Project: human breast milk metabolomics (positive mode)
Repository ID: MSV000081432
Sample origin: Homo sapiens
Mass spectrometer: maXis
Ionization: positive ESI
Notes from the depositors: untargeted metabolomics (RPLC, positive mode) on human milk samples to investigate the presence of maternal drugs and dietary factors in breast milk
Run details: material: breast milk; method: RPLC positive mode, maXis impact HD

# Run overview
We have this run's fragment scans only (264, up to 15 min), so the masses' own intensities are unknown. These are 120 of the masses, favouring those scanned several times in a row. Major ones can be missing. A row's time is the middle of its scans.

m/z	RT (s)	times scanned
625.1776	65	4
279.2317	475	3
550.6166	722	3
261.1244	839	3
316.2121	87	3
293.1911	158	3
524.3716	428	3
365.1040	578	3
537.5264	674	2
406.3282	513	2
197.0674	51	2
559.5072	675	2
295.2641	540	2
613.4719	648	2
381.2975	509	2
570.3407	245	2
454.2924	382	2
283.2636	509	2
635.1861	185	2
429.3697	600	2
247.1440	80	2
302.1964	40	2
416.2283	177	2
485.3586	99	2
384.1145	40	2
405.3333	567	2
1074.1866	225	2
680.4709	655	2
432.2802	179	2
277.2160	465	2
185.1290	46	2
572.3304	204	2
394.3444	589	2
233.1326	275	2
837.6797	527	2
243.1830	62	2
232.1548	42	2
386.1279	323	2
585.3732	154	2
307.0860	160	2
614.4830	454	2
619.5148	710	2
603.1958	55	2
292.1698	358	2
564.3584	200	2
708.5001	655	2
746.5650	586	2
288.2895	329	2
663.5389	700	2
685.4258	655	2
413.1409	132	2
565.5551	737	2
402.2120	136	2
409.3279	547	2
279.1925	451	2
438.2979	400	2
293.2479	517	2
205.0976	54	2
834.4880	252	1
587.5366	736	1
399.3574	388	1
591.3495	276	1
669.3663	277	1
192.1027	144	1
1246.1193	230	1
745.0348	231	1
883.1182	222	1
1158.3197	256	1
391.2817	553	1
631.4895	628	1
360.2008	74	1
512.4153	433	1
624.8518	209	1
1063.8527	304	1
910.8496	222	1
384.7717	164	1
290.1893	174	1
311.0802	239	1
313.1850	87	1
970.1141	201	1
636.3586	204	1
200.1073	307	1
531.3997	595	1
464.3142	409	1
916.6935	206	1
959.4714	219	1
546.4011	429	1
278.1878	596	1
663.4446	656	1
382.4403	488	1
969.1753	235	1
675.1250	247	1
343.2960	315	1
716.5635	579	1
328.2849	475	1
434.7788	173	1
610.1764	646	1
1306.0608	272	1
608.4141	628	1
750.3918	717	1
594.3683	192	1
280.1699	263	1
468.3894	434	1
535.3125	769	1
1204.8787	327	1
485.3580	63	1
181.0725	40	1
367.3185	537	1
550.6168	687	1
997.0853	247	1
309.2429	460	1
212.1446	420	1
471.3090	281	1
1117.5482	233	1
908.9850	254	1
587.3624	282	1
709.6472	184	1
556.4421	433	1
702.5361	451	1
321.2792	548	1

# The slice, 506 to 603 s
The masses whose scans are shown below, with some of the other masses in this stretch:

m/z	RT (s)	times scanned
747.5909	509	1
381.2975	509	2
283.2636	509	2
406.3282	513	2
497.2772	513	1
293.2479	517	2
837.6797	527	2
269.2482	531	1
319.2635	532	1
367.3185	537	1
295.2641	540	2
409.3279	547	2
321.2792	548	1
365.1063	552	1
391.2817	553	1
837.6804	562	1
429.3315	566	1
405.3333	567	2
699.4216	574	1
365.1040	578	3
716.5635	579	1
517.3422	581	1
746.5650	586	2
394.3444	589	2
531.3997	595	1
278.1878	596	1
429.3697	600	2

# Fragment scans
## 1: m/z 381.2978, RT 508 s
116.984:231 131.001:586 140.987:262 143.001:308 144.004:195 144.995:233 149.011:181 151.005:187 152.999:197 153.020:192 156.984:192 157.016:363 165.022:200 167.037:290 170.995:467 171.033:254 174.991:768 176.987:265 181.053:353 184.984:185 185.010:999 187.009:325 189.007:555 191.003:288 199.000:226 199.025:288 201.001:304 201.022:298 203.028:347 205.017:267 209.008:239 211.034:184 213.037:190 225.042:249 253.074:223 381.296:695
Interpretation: Ion formula C21H42NaO4+; adduct and structure open. Another ion of the same compound would help confirm this. Some main peaks are unassigned, so the spectrum may be mixed.

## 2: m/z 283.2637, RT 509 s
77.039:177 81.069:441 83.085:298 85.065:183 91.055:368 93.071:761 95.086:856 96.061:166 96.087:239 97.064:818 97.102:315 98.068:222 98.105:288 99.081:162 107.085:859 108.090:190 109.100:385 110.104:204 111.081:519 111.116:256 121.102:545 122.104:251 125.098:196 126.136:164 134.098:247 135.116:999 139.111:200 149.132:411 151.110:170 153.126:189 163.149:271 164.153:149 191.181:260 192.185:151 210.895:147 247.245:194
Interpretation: Likely formula C18H34O2 ([M+H]+, ion C18H35O2+). (p = 0.83)

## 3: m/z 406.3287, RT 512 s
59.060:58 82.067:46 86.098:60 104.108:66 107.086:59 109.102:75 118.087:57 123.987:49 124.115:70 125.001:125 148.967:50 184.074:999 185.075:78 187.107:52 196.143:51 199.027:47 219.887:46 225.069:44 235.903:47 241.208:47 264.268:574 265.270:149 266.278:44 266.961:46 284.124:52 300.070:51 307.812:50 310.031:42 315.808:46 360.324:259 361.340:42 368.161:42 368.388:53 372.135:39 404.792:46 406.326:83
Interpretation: Precursor loses CH2O2 to 360.324. By mass alone: 109.102 C8H13+, 107.086 C8H11+, 104.108 C5H14NO+, 86.098 C5H12N+, 59.060 C2H7N2+.

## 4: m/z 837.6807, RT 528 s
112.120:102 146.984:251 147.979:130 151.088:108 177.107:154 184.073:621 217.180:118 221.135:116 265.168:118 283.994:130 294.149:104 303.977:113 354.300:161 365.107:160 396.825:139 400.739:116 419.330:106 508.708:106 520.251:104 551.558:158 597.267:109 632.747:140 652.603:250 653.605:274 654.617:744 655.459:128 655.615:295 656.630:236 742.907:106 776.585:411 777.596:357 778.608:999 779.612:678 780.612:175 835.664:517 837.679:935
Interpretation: Precursor loses C3H9N to 778.608. Likely formula C47H95N2O6P ([M+Na]+, ion C47H95N2NaO6P+). (p = 0.76)

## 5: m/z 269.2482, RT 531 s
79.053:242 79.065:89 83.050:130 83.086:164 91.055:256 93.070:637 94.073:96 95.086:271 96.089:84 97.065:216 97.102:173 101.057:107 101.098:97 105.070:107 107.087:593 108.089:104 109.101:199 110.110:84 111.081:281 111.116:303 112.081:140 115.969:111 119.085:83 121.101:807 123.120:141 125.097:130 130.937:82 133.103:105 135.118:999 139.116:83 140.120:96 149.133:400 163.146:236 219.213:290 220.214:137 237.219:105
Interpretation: Likely the lipid FA 16:1 methyl ester (C17H32O2, [M+H]+). (p = 0.71)

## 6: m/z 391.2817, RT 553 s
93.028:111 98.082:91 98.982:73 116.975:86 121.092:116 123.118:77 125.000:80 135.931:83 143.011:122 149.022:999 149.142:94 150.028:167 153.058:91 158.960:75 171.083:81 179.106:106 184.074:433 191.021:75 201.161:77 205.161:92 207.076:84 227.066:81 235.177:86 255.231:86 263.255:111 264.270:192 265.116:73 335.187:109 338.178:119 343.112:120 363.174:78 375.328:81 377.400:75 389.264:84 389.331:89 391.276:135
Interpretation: By mass alone: 149.142 C5H17N4O+, 123.118 C9H15+.

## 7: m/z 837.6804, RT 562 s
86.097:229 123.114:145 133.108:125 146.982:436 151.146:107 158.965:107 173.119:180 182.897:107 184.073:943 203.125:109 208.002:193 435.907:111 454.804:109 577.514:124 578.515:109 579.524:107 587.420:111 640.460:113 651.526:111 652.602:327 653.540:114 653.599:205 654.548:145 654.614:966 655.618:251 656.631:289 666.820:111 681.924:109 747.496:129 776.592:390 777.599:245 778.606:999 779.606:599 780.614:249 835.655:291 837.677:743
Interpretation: Precursor loses C3H9N to 778.606. Best ion formula, uncertain: C47H95N2NaO6P+. (p = 0.59)

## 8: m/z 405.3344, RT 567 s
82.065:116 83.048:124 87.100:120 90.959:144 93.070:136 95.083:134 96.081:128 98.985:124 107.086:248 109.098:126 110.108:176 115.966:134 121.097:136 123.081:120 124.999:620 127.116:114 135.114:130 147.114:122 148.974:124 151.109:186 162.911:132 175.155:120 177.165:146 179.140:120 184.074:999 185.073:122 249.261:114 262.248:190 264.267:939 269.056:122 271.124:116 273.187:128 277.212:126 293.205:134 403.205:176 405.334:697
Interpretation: By mass alone: 93.070 C7H9+.

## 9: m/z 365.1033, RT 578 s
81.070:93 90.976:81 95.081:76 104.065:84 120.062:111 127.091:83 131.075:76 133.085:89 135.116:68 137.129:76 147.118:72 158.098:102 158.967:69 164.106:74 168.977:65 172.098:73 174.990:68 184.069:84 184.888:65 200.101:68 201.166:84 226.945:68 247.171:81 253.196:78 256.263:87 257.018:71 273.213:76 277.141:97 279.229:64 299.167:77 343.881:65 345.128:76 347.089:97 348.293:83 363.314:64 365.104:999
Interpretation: Best ion formula, uncertain: C12H22NaO11+. This scan alone may not settle the call.

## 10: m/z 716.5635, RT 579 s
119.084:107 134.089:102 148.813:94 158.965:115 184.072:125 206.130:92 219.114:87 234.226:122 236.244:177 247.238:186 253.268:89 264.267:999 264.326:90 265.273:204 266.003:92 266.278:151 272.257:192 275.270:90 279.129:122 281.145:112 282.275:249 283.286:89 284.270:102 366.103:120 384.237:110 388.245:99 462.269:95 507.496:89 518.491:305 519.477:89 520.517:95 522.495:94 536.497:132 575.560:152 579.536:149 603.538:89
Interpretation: Precursor loses C6H12O6 to 536.497. Assigned ions: 518.491 C34H64NO2+, 264.267 C18H34N+. Tentatively the lipid HexCer 34:1;O3 (C40H77NO9, [M+H]+). (p = 0.56)

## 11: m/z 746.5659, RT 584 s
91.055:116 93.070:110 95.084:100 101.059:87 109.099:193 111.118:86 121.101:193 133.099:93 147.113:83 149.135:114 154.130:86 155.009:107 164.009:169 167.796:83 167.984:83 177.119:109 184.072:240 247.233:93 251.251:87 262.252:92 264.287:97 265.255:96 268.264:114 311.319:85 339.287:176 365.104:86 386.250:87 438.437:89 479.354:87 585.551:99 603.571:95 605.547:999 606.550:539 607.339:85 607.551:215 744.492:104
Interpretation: Precursor loses C2H8NO4P to 605.547. Peaks explained: 606.550 C38H72NO4+, 339.287 C21H39O3+, 268.264 C17H34NO+, 184.072 C5H15NO4P+, 121.101 C9H13+, 91.055 C7H7+. Best ion formula, uncertain: C41H81NO8P+. (p = 0.89)

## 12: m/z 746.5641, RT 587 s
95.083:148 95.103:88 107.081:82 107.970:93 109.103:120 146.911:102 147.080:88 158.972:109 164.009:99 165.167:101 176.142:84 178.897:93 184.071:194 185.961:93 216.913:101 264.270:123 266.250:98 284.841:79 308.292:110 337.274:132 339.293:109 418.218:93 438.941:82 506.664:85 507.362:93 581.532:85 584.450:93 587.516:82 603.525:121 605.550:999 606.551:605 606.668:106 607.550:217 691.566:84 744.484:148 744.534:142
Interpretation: Precursor loses C2H8NO4P to 605.550. Best ion formula, uncertain: C41H81NO8P+. (p = 0.80)

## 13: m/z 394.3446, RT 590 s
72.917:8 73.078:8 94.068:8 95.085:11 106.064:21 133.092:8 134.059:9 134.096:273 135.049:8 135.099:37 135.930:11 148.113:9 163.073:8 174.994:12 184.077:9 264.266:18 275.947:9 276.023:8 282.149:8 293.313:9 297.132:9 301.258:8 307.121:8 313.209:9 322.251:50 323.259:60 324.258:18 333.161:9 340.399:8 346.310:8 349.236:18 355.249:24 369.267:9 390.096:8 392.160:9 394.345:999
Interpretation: [M+H]+ of C28H43N; best candidate, uncertain: DODPA, CC(C)(C)CC(C)(C)c1ccc(Nc2ccc(C(C)(C)CC(C)(C)C)cc2)cc1. This scan alone may not settle the call. (p = 0.53).
Candidates for C28H43N [M+H]+, with the chance of each:
DODPA, CC(C)(C)CC(C)(C)c1ccc(Nc2ccc(C(C)(C)CC(C)(C)C)cc2)cc1 53%
CCC(C)CC(C)(C)c1ccc(Nc2ccc(C(C)(C)CC(C)(C)C)cc2)cc1 5%
CCCCCC(C)(C)c1ccc(Nc2ccc(C(C)(C)CCCCC)cc2)cc1 3%
other 39%

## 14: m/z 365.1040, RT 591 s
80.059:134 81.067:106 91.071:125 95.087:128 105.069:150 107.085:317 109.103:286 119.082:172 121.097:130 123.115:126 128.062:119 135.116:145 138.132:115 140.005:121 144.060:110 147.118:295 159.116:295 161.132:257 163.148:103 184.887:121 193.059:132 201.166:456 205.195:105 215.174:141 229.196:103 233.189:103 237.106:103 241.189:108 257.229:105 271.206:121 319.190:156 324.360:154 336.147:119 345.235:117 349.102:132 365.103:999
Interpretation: Best ion formula, uncertain: C12H22NaO11+. This scan alone may not settle the call.

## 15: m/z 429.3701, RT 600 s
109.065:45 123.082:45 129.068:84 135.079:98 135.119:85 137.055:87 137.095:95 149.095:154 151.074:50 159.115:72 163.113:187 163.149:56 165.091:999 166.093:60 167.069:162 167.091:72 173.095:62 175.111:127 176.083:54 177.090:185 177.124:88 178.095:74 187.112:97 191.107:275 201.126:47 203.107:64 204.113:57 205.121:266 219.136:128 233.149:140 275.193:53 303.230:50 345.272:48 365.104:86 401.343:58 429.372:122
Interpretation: Best ion formula, uncertain: C29H49O2+. This scan alone may not settle the call. (p = 0.87)

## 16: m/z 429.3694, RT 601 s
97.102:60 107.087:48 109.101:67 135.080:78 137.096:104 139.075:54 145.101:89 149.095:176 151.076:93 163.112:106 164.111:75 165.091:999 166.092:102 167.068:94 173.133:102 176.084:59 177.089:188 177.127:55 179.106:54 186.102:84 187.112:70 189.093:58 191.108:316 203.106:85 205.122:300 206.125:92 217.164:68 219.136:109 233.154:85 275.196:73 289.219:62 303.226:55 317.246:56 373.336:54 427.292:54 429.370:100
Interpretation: Best ion formula, uncertain: C29H49O2+. This scan alone may not settle the call. (p = 0.89)

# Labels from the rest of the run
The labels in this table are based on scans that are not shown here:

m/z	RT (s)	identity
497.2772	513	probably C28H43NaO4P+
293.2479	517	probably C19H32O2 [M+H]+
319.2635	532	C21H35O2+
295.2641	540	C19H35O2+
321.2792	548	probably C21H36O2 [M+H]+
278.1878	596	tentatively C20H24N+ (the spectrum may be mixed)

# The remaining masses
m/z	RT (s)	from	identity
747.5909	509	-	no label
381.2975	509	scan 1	probably C21H42NaO4+ (the spectrum may be mixed)
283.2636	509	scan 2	probably C18H34O2 [M+H]+
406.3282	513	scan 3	no label
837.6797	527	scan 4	probably C47H95N2O6P [M+Na]+
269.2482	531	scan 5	likely FA 16:1 methyl ester, C17H32O2 [M+H]+
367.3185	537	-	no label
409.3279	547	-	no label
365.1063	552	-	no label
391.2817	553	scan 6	no label
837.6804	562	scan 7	tentatively C47H95N2NaO6P+
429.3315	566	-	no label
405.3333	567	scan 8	no label
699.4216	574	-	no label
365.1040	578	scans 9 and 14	tentatively C12H22NaO11+
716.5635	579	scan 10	tentatively HexCer 34:1;O3, C40H77NO9 [M+H]+
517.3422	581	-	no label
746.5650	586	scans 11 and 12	tentatively C41H81NO8P+
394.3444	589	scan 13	tentatively DODPA, C28H43N [M+H]+, usually a lab contaminant
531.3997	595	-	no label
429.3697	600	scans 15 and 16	tentatively C29H49O2+